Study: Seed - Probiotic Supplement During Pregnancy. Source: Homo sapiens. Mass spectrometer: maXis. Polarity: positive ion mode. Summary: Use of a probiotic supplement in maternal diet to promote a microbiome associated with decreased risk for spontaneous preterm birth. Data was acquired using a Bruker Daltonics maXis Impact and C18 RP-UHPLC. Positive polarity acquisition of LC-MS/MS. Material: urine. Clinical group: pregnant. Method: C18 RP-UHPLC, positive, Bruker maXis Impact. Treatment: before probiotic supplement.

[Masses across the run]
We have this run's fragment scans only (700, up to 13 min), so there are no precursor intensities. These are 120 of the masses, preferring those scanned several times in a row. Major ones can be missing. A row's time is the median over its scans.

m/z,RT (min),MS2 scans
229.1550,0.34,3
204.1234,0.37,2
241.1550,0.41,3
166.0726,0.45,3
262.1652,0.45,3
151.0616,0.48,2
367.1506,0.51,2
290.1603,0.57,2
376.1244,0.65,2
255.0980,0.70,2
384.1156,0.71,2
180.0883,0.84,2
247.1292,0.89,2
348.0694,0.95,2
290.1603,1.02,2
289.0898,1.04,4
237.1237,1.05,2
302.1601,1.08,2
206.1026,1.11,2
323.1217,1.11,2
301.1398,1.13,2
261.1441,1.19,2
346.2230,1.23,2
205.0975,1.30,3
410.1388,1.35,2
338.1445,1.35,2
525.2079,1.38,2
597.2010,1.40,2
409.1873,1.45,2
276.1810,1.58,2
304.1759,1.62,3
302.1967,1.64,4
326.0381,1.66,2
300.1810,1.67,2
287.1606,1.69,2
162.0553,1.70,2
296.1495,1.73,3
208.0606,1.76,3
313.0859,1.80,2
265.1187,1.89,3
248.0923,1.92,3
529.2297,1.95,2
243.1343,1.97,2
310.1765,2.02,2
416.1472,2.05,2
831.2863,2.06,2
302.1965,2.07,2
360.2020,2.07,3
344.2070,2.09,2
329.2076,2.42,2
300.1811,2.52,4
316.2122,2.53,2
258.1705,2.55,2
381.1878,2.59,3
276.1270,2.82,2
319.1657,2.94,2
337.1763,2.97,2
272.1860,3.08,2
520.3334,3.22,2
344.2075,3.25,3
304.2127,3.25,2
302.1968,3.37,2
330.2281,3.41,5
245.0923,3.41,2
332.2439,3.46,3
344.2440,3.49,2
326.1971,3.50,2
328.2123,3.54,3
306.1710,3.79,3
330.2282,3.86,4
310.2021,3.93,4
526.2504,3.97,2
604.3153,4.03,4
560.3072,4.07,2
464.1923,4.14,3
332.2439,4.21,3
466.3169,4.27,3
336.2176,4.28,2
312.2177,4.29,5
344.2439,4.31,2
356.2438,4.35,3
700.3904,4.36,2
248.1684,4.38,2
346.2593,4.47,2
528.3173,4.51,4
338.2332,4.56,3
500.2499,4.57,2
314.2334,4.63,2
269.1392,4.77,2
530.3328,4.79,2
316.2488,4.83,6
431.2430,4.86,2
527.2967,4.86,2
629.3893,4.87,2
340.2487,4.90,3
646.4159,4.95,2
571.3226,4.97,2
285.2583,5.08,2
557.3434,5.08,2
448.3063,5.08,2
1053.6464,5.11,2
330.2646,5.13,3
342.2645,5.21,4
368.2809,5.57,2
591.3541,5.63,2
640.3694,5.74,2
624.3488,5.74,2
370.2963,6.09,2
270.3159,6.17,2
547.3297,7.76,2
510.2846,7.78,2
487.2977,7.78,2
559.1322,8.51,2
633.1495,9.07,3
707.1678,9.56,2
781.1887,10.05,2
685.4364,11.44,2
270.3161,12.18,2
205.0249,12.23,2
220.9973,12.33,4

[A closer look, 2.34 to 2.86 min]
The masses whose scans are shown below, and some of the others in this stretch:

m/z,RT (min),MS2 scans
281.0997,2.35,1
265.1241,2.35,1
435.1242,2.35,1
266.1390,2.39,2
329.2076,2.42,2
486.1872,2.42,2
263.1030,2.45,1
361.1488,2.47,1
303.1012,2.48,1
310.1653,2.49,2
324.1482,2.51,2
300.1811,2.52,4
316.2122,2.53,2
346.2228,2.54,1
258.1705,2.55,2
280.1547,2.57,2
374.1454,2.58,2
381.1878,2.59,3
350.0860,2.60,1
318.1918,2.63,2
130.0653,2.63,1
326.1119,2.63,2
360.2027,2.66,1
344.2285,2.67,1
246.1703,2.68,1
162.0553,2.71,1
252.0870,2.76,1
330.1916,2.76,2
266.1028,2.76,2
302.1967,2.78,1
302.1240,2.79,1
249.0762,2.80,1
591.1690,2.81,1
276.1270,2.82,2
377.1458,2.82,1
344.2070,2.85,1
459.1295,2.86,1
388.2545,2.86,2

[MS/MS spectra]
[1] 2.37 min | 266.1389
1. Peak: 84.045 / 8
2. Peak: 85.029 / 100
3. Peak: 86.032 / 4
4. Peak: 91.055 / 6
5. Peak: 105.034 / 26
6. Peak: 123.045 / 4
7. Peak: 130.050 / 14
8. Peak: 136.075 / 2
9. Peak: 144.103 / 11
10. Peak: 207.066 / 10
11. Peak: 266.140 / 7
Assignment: The ion is C14H20NO4+. Confidence 1.00.
Assigned peaks: 266.140 C14H20NO4+ (precursor) | 207.066 C11H11O4+ (C3H9N lost) | 144.103 C7H14NO2+ | 130.050 C5H8NO3+ | 105.034 C7H5O+ | 91.055 C7H7+ | 85.029 C4H5O2+ | 84.045 C4H6NO+

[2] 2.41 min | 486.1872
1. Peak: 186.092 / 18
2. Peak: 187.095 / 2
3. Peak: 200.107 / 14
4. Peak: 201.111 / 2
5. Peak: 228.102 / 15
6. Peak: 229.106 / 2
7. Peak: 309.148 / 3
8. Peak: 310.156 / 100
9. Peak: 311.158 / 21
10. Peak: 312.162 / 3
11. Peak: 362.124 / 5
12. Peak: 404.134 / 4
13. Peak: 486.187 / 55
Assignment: Tentatively Cc1nccn1CC1CCc2c(c3cccc(OC4OC(C(=O)O)C(O)C(O)C4O)c3n2C)C1=O or a related isomer (C24H27N3O8, [M+H]+). Confidence 0.61. Likely class: Indoles and derivatives.
Assigned peaks: 486.187 C24H28N3O8+ (precursor) | 404.134 C20H22NO8+ (C4H6N2 lost) | 362.124 C18H20NO7+ | 310.156 C18H20N3O2+ | 228.102 C14H14NO2+ | 200.107 C13H14NO+ | 186.092 C12H12NO+

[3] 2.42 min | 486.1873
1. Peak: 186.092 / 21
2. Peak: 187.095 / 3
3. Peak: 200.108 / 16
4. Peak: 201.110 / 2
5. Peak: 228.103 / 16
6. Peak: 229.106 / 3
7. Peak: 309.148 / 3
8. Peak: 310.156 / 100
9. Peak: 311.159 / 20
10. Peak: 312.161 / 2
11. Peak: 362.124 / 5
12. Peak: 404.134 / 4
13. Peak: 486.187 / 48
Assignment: Tentatively Cc1nccn1CC1CCc2c(c3cccc(OC4OC(C(=O)O)C(O)C(O)C4O)c3n2C)C1=O or a related isomer (C24H27N3O8, [M+H]+). Confidence 0.61. Likely class: Indoles and derivatives.
Assigned peaks: 486.187 C24H28N3O8+ (precursor) | 362.124 C18H20NO7+ | 310.156 C18H20N3O2+ | 228.103 C14H14NO2+ | 200.108 C13H14NO+ | 186.092 C12H12NO+

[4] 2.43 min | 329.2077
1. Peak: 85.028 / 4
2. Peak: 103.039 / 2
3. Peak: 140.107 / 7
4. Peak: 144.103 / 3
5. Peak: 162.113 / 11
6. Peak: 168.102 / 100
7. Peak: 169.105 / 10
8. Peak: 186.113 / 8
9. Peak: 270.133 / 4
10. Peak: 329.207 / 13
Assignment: Ion C16H29N2O5+, likely [M+H]+ of C16H28N2O5; structure open. Confidence 0.82.
Assigned peaks: 329.207 C16H29N2O5+ (precursor) | 186.113 C9H16NO3+ | 168.102 C9H14NO2+ | 162.113 C7H16NO3+ | 140.107 C8H14NO+ | 85.028 C4H5O2+
Chance of each structure for C16H28N2O5 [M+H]+: 0.18 C[N+](C)(C)CC(CC(=O)[O-])OC(=O)CCC(=O)N1CCCCC1 (in silico) | 0.82 something else

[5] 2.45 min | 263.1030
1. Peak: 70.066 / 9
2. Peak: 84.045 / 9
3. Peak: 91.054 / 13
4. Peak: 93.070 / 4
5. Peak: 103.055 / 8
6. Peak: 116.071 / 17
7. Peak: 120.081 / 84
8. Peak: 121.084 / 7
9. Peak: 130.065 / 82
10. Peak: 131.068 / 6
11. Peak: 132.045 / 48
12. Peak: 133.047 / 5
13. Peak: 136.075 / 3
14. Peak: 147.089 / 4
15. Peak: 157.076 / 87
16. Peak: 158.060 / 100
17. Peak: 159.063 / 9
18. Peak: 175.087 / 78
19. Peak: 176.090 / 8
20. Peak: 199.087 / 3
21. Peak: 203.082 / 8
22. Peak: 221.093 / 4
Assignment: Ion C13H15N2O4+, likely [M+H]+ of C13H14N2O4; structure open. Confidence 0.96.
Assigned peaks: 221.093 C11H13N2O3+ (C2H2O lost) | 203.082 C11H11N2O2+ (C2H4O2 lost) | 175.087 C10H11N2O+ (C3H4O3 lost) | 158.060 C10H8NO+ | 157.076 C10H9N2+ | 132.045 C8H6NO+ | 130.065 C9H8N+ | 120.081 C8H10N+ | 116.071 C5H10NO2+ | 103.055 C8H7+ | 93.070 C7H9+ | 91.054 C7H7+ | 84.045 C4H6NO+ | 70.066 C4H8N+

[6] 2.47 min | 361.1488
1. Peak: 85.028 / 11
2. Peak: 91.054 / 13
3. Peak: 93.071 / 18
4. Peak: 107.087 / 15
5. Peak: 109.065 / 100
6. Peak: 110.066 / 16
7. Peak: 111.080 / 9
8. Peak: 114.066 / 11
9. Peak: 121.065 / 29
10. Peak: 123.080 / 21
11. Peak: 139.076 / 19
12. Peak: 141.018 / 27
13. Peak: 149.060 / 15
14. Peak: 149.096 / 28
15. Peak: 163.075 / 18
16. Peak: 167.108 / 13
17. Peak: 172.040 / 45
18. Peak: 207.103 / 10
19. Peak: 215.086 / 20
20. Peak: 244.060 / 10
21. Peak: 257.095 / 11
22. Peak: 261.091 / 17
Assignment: Ion C16H25O9+, likely [M+H]+ of C16H24O9; structure open. This scan alone may not settle the call. Confidence 0.77.
Assigned peaks: 207.103 C12H15O3+ | 167.108 C10H15O2+ | 163.075 C10H11O2+ | 149.096 C10H13O+ | 149.060 C9H9O2+ | 141.018 C6H5O4+ | 139.076 C8H11O2+ | 123.080 C8H11O+ | 121.065 C8H9O+ | 111.080 C7H11O+ | 109.065 C7H9O+ | 91.054 C7H7+ | 85.028 C4H5O2+

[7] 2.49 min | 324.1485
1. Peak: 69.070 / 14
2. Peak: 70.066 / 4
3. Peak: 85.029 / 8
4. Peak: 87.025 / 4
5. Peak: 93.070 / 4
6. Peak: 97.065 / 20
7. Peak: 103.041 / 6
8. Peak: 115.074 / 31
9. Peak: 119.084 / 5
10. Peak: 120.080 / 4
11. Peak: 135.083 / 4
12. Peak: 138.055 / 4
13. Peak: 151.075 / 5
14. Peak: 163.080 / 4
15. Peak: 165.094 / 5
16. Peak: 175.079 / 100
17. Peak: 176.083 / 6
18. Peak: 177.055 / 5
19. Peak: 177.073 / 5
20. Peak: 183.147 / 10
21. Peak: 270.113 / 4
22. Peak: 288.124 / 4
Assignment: Low-mass fragments fit 97.065 C6H9O+, 85.029 C4H5O2+, 69.070 C5H9+.

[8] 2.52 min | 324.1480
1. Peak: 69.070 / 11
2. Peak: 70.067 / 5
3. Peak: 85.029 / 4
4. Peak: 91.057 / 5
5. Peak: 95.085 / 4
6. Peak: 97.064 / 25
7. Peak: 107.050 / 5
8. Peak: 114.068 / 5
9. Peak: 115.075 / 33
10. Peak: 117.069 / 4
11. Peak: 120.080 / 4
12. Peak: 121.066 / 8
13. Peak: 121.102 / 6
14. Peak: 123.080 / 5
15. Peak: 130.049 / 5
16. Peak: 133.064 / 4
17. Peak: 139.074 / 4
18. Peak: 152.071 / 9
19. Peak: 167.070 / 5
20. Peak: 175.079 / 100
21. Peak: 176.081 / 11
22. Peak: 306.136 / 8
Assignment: Ranked ion formulas (unconfirmed): C13H26NO6S+ 0.59. The first would be C13H25NO6S as [M+H]+. Under C13H26NO6S+: assigned ions: 175.079 C8H15O2S+, 167.070 C9H11O3+, 152.071 C8H10NO2+, 130.049 C5H8NO3+, 121.102 C9H13+, 121.066 C8H9O+, 115.075 C6H11O2+, 107.050 C7H7O+, 97.064 C6H9O+, 95.085 C7H11+, 91.057 C4H11S+, 85.029 C4H5O2+, 69.070 C5H9+.

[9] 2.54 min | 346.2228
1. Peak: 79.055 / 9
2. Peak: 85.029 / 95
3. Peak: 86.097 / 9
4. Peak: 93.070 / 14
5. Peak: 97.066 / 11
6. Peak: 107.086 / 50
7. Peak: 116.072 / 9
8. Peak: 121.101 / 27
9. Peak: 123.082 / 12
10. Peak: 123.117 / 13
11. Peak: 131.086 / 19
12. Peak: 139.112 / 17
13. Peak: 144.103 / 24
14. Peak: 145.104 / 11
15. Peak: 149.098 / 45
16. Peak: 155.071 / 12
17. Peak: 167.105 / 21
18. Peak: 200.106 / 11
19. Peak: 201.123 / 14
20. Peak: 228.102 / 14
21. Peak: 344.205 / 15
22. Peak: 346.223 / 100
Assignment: CAR 10:1;O2, C17H31NO6, [M+H]+; acylcarnitine by its class-specific fragments. The places of the oxygens and of any double bond are not determined.
Assigned peaks: 346.223 C17H32NO6+ (precursor) | 155.071 C8H11O3+ | 139.112 C9H15O+ | 131.086 C10H11+ | 123.117 C9H15+ | 121.101 C9H13+ | 116.072 C5H10NO2+ | 107.086 C8H11+ | 93.070 C7H9+ | 86.097 C5H12N+ | 85.029 C4H5O2+

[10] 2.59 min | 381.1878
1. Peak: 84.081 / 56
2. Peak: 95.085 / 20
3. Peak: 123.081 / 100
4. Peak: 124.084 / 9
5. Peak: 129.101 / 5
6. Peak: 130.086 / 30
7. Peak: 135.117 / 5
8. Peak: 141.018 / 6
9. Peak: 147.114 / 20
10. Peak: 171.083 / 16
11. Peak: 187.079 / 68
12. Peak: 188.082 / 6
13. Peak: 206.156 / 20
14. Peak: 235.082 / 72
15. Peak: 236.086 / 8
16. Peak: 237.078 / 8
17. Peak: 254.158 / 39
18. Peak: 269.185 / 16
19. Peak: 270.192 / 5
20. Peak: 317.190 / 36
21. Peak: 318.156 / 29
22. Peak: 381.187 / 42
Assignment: Ranked ion formulas (unconfirmed): C16H33N2O4S2+ 0.37. Low-mass fragments fit 141.018 C6H5O4+, 130.086 C6H12NO2+, 123.081 C8H11O+, 95.085 C7H11+, 84.081 C5H10N+.

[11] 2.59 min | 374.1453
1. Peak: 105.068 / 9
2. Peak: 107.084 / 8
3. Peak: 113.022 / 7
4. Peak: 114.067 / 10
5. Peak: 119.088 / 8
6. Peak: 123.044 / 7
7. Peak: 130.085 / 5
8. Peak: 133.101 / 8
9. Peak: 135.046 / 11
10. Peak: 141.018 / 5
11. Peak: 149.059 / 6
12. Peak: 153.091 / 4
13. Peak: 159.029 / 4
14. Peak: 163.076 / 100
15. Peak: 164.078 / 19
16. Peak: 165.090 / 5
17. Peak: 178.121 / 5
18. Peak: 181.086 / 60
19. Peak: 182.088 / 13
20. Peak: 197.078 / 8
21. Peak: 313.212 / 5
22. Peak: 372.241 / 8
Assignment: Tentative composition C16H24NO9+. The call may need more than this one scan. Confidence 0.61.
Assigned peaks: 181.086 C10H13O3+ | 163.076 C10H11O2+ | 159.029 C6H7O5+ | 141.018 C6H5O4+ | 133.101 C10H13+ | 123.044 C7H7O2+

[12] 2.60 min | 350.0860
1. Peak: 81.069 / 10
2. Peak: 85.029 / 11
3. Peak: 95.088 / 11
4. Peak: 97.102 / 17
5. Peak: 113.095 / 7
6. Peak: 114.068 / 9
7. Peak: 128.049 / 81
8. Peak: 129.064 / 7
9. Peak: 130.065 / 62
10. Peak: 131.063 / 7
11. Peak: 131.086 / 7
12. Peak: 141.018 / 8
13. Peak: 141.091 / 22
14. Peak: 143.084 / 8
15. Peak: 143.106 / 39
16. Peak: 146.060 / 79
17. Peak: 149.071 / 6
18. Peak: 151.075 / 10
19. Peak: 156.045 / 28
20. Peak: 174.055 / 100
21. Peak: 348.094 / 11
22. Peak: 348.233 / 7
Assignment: Tentative composition C14H17NNaO8+. Another ion of the same compound would help confirm this. Confidence 0.61.
Assigned peaks: 174.055 C10H8NO2+ | 156.045 C10H6NO+ | 151.075 C9H11O2+ | 146.060 C9H8NO+ | 143.106 C8H15O2+ | 141.091 C8H13O2+ | 141.018 C6H5O4+ | 131.086 C10H11+ | 130.065 C9H8N+ | 128.049 C9H6N+ | 97.102 C7H13+ | 85.029 C4H5O2+

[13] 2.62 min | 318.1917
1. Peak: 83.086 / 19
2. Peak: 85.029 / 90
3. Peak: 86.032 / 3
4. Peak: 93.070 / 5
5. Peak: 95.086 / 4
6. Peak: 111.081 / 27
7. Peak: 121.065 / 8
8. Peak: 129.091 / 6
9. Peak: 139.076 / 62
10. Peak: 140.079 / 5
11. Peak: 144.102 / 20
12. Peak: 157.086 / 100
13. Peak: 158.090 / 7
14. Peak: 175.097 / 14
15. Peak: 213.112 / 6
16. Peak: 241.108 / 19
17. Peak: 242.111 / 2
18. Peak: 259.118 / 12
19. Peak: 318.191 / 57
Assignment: Lipid: CAR 8:1;O2 (C15H27NO6, [M+H]+). The places of the oxygens and of any double bond are not determined.
Assigned peaks: 318.191 C15H28NO6+ (precursor) | 259.118 C12H19O6+ (C3H9N lost) | 241.108 C12H17O5+ | 213.112 C11H17O4+ | 175.097 C8H15O4+ | 157.086 C8H13O3+ | 144.102 C7H14NO2+ | 139.076 C8H11O2+ | 129.091 C7H13O2+ | 121.065 C8H9O+ | 111.081 C7H11O+ | 95.086 C7H11+ | 93.070 C7H9+ | 85.029 C4H5O2+ | 83.086 C6H11+

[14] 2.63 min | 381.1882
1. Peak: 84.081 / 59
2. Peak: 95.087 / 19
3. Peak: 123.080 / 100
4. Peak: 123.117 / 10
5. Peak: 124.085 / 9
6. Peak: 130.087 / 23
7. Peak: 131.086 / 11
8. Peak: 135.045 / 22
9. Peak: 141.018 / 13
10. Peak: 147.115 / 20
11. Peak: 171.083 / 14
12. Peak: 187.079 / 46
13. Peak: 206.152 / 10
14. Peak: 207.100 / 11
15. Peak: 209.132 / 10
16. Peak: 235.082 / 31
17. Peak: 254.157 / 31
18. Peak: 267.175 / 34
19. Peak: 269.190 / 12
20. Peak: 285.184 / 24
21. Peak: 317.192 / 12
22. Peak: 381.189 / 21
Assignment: Low-mass fragments fit 131.086 C10H11+, 130.087 C6H12NO2+, 123.117 C9H15+, 84.081 C5H10N+.

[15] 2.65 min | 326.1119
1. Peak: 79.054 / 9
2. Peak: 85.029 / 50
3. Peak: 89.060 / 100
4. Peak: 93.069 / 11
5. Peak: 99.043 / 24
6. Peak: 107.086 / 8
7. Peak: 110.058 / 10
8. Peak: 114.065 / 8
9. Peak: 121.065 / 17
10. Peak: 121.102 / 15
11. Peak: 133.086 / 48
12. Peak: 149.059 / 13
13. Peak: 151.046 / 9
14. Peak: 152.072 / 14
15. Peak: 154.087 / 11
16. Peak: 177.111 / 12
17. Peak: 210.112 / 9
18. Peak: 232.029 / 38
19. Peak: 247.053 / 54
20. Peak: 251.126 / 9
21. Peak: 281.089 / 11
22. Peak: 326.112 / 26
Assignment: Likely indol-3-ylacetylglutamine, NC(=O)CCC(NC(=O)Cc1c[nH]c2ccccc12)C(=O)O (C15H17N3O4, [M+Na]+). Confidence 0.70. Likely class: Carboxylic acids and derivatives. This scan alone may not settle the call.
Assigned peaks: 326.112 C15H17N3NaO4+ (precursor) | 281.089 C14H14N2NaO3+ (CH3NO lost) | 210.112 C11H16NO3+ | 154.087 C8H12NO2+ | 149.059 C7H7N3O+• | 121.065 C8H9O+ | 110.058 C4H9NNaO+ | 107.086 C8H11+ | 85.029 C4H5O2+ | 79.054 C6H7+
Chance of each structure for C15H17N3O4 [M+Na]+: 0.70 indol-3-ylacetylglutamine, NC(=O)CCC(NC(=O)Cc1c[nH]c2ccccc12)C(=O)O | 0.03 NC(=O)CCC(NC(=O)Cc1cc2ccccc2[nH]1)C(=O)O | 0.27 something else

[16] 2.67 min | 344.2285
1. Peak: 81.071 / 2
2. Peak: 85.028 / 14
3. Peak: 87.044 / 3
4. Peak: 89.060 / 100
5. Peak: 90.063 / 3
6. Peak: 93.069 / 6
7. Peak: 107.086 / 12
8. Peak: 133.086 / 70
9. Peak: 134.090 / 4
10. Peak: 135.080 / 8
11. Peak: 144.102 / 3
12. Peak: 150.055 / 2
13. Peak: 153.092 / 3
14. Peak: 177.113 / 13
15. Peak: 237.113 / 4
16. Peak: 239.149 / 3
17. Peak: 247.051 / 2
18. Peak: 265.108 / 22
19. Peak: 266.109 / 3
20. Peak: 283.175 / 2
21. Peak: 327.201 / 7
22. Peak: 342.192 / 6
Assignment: [M+NH4]+ of C14H30O8: heptaethylene glycol, OCCOCCOCCOCCOCCOCCOCCO. Confidence 0.91. Likely class: Organooxygen compounds.
Assigned peaks: 327.201 C14H31O8+ (NH3 lost) | 177.113 C8H17O4+ (*CCOCCOCCOCCO) | 135.080 C9H11O+ | 133.086 C6H13O3+ (*CCOCCOCCO) | 107.086 C8H11+ | 93.069 C7H9+ | 89.060 C4H9O2+ (*CCOCCO) | 85.028 C4H5O2+
Chance of each structure for C14H30O8 [M+NH4]+: 0.91 heptaethylene glycol, OCCOCCOCCOCCOCCOCCOCCO | 0.09 something else

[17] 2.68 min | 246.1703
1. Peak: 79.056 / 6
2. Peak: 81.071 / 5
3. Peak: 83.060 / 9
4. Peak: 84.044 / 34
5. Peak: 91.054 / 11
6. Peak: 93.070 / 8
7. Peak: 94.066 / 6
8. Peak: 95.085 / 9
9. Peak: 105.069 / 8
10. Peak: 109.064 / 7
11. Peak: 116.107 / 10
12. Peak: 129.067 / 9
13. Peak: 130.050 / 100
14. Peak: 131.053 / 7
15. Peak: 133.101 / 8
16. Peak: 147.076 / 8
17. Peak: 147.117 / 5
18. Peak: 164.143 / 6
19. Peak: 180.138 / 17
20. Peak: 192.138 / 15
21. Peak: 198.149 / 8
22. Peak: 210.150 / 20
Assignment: The ion is C12H24NO4+. Confidence 0.97.
Assigned peaks: 210.150 C12H20NO2+ (2 H2O lost) | 198.149 C11H20NO2+ (CH4O2 lost) | 192.138 C12H18NO+ (3 H2O lost) | 180.138 C11H18NO+ | 164.143 C11H18N+ | 147.117 C11H15+ | 133.101 C10H13+ | 130.050 C5H8NO3+ | 116.107 C6H14NO+ | 109.064 C7H9O+ | 105.069 C8H9+ | 95.085 C7H11+ | 94.066 C6H8N+ | 93.070 C7H9+ | 91.054 C7H7+ | 84.044 C4H6NO+ | 81.071 C6H9+

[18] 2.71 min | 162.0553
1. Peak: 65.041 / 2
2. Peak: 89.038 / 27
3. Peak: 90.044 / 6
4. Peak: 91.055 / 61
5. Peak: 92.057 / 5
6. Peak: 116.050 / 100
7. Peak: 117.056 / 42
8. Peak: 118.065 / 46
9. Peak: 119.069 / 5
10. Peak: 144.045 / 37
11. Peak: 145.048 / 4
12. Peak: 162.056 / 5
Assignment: [M+H]+ of Indole-3-carboxylic acid (C9H7NO2); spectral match. O=C(O)c1c[nH]c2ccccc12 Regioisomers cannot be ruled out by MS2.
Assigned peaks: 162.056 C9H8NO2+ (precursor) | 144.045 C9H6NO+ (H2O lost) | 118.065 C8H8N+ (CO2 lost) | 116.050 C8H6N+ (CH2O2 lost) | 91.055 C7H7+ (C2HNO2 lost) | 89.038 C7H5+ (C2H3NO2 lost)

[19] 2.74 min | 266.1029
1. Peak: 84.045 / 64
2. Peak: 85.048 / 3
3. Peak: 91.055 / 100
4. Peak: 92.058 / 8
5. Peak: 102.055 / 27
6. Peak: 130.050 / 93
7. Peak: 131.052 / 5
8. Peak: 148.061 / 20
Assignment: Neutral formula C13H15NO5 ([M+H]+); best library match N-Phenylacetylglutamic acid, SMILES O=C(O)CCC(NC(=O)Cc1ccccc1)C(=O)O. Isomers are not excluded. Belongs to Organic acids and derivatives / Carboxylic acids and derivatives.
Assigned peaks: 148.061 C5H10NO4+ (*NC(CCC(=O)O)C(=O)O) | 130.050 C5H8NO3+ | 102.055 C4H8NO2+ | 91.055 C7H7+ benzyl/tropylium | 84.045 C4H6NO+

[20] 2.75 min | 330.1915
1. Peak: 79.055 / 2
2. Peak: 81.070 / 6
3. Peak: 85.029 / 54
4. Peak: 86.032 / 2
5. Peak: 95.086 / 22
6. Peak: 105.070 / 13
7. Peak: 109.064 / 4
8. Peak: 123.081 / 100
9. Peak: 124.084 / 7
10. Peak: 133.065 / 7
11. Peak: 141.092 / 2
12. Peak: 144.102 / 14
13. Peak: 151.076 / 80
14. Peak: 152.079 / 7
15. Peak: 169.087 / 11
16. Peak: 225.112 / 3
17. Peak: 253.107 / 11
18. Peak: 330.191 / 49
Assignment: CAR 9:2;O2, C16H27NO6, [M+H]+; acylcarnitine by its class-specific fragments.
Assigned peaks: 330.191 C16H28NO6+ (precursor) | 253.107 C13H17O5+ | 169.087 C9H13O3+ | 151.076 C9H11O2+ | 144.102 C7H14NO2+ | 133.065 C9H9O+ | 123.081 C8H11O+ | 109.064 C7H9O+ | 105.070 C8H9+ | 95.086 C7H11+ | 85.029 C4H5O2+ | 81.070 C6H9+

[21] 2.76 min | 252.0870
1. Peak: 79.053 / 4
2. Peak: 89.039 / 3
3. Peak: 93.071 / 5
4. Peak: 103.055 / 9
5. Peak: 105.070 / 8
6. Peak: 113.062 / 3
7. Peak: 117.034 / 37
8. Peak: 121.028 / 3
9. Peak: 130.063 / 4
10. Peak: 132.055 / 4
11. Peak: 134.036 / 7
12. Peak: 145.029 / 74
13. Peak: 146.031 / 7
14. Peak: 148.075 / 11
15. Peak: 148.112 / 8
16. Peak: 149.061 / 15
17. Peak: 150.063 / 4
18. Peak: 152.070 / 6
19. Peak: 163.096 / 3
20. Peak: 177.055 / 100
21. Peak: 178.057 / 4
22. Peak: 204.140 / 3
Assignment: Tentatively N-feruloylglycine, COc1cc(C=CC(=O)NCC(=O)O)ccc1O (C12H13NO5, [M+H]+). Confidence 0.60.
Assigned peaks: 177.055 C10H9O3+ (C2H5NO2 lost) | 152.070 C8H10NO2+ | 149.061 C9H9O2+ | 148.075 C9H10NO+ | 145.029 C9H5O2+ | 117.034 C8H5O+ | 105.070 C8H9+ | 103.055 C8H7+ | 93.071 C7H9+ | 79.053 C6H7+
Chance of each structure for C12H13NO5 [M+H]+: 0.60 N-feruloylglycine, COc1cc(C=CC(=O)NCC(=O)O)ccc1O | 0.40 something else

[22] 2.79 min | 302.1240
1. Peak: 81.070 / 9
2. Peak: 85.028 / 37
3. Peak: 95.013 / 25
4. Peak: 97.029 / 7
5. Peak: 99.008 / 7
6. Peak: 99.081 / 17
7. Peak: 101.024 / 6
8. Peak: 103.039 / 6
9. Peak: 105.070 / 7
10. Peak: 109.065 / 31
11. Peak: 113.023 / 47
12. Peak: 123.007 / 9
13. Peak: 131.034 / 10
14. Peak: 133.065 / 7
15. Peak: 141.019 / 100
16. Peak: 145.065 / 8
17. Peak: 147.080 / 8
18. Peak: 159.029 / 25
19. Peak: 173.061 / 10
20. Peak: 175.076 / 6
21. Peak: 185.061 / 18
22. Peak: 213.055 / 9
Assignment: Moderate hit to P-cresol glucuronide, Cc1ccc(OC2OC(C(=O)O)C(O)C(O)C2O)cc1; C13H16O7 as [M+NH4]+. The formula is firmer than the structure. (Organic oxygen compounds / Organooxygen compounds).
Assigned peaks: 213.055 C13H9O3+ | 175.076 C11H11O2+ | 173.061 C11H9O2+ | 159.029 C6H7O5+ | 147.080 C10H11O+ | 141.019 C6H5O4+ | 133.065 C9H9O+ | 131.034 C5H7O4+ | 113.023 C5H5O3+ | 109.065 C7H9O+ | 103.039 C4H7O3+ | 99.008 C4H3O3+ | 97.029 C5H5O2+ | 95.013 C5H3O2+ | 85.028 C4H5O2+

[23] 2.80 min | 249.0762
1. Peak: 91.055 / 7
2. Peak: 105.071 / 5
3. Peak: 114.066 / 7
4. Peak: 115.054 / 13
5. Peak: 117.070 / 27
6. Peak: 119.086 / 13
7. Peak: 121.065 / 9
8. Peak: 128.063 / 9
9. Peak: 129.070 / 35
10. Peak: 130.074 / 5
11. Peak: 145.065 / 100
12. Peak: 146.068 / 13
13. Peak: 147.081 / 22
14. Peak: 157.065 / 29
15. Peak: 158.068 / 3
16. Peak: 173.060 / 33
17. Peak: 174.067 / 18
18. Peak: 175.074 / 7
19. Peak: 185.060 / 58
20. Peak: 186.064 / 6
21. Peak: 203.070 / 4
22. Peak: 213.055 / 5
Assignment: Comes out with scan 22, and together they fit one molecule, C13H16O7, as [M+NH4]+ there and [M+H-2H2O]+ here. The ion is then C13H13O5+.
Assigned peaks: 213.055 C13H9O3+ (2 H2O lost) | 203.070 C12H11O3+ (CH2O2 lost) | 185.060 C12H9O2+ (CH2O2 + H2O lost) | 174.067 C11H10O2+• | 173.060 C11H9O2+ (C2H4O3 lost) | 157.065 C11H9O+ (C2H4O4 lost) | 147.081 C10H11O+ | 145.065 C10H9O+ | 129.070 C10H9+ | 121.065 C8H9O+ | 119.086 C9H11+ | 117.070 C9H9+ | 115.054 C9H7+ | 105.071 C8H9+ | 91.055 C7H7+

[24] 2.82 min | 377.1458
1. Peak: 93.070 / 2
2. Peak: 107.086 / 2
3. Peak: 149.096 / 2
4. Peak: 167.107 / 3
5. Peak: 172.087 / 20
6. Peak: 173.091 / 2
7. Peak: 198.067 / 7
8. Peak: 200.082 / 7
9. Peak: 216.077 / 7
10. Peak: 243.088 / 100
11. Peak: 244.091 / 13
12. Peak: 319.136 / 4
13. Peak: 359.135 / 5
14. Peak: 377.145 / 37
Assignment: Formula C17H20N4O6, ion [M+H]+. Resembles Riboflavin (Cc1cc2nc3c(=O)[nH]c(=O)nc-3n(CC(O)C(O)C(O)CO)c2cc1C) but not peak for peak; possibly an isomer.
Assigned peaks: 377.145 C17H21N4O6+ (precursor) | 359.135 C17H19N4O5+ (H2O lost) | 243.088 C12H11N4O2+ | 200.082 C11H10N3O+ | 198.067 C11H8N3O+ | 172.087 C10H10N3+

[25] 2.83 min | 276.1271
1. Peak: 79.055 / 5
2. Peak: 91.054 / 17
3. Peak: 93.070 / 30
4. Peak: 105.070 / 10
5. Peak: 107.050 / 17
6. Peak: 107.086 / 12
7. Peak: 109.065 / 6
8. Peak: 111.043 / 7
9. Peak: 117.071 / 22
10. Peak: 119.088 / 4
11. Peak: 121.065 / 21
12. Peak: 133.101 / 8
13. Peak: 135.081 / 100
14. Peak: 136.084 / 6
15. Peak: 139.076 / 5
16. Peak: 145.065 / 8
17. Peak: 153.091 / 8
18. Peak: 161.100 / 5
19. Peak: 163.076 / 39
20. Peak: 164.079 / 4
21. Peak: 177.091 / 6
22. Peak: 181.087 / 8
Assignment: Tentative composition C12H22NO4S+. Confidence 0.66.
Assigned peaks: 181.087 C10H13O3+ | 177.091 C11H13O2+ | 163.076 C10H11O2+ | 161.100 C8H17OS+ | 153.091 C9H13O2+ | 145.065 C10H9O+ | 139.076 C8H11O2+ | 135.081 C9H11O+ | 133.101 C10H13+ | 121.065 C8H9O+ | 117.071 C9H9+ | 111.043 C6H7O2+ | 109.065 C7H9O+ | 107.086 C8H11+ | 107.050 C7H7O+ | 105.070 C8H9+ | 93.070 C7H9+ | 91.054 C7H7+ | 79.055 C6H7+

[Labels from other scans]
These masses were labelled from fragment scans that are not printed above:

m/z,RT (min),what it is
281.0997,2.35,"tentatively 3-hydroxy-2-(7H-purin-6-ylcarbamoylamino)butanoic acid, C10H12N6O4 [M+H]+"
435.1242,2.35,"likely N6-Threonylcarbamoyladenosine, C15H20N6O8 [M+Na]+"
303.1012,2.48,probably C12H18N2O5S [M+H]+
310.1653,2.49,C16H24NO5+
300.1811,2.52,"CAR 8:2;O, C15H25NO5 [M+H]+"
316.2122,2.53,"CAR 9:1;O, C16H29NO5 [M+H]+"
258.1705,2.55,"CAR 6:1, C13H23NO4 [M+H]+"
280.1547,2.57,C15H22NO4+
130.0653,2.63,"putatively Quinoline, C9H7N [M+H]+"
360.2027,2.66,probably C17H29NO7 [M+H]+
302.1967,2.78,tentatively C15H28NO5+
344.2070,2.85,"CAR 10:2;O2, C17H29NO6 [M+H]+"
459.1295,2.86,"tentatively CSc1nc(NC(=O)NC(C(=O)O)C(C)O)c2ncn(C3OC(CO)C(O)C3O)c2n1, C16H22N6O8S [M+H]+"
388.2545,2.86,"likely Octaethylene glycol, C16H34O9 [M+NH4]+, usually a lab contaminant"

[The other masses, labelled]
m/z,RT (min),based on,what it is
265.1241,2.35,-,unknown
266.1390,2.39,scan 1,C14H20NO4+
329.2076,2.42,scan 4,probably C16H28N2O5 [M+H]+
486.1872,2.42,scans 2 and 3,"tentatively Cc1nccn1CC1CCc2c(c3cccc(OC4OC(C(=O)O)C(O)C(O)C4O)c3n2C)C1=O or an isomer, C24H27N3O8 [M+H]+"
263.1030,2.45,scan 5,probably C13H14N2O4 [M+H]+
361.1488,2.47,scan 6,probably C16H24O9 [M+H]+
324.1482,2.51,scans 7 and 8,unknown
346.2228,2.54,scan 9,"CAR 10:1;O2, C17H31NO6 [M+H]+"
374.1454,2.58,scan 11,tentatively C16H24NO9+
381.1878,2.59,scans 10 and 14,unknown
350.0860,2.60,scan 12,tentatively C14H17NNaO8+
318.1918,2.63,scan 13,"CAR 8:1;O2, C15H27NO6 [M+H]+"
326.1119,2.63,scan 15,"likely indol-3-ylacetylglutamine, C15H17N3O4 [M+Na]+"
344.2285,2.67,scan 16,"heptaethylene glycol, C14H30O8 [M+NH4]+, usually a lab contaminant"
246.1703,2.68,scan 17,C12H24NO4+
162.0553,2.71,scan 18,"putatively Indole-3-carboxylic acid, C9H7NO2 [M+H]+"
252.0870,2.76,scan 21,"tentatively N-feruloylglycine, C12H13NO5 [M+H]+"
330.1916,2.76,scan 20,"CAR 9:2;O2, C16H27NO6 [M+H]+"
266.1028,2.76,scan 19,"putatively N-Phenylacetylglutamic acid, C13H15NO5 [M+H]+"
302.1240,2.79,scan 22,"tentatively P-cresol glucuronide or an isomer, C13H16O7 [M+NH4]+"
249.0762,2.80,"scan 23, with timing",probably [M+H-2H2O]+ of the molecule that gives 302.1240 (tentatively P-cresol glucuronide or an isomer)
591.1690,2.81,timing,probably [2M+Na]+ of the molecule that gives 302.1240 (tentatively P-cresol glucuronide or an isomer)
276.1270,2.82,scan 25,tentatively C12H22NO4S+
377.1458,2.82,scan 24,"tentatively Riboflavin or an isomer, C17H20N4O6 [M+H]+"

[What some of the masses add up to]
- At 2.79 min, 3 masses probably come from one molecule, tentatively P-cresol glucuronide or an isomer (C13H16O7): 302.1240 [M+NH4]+, 249.0762 [M+H-2H2O]+ and 591.1690 [2M+Na]+.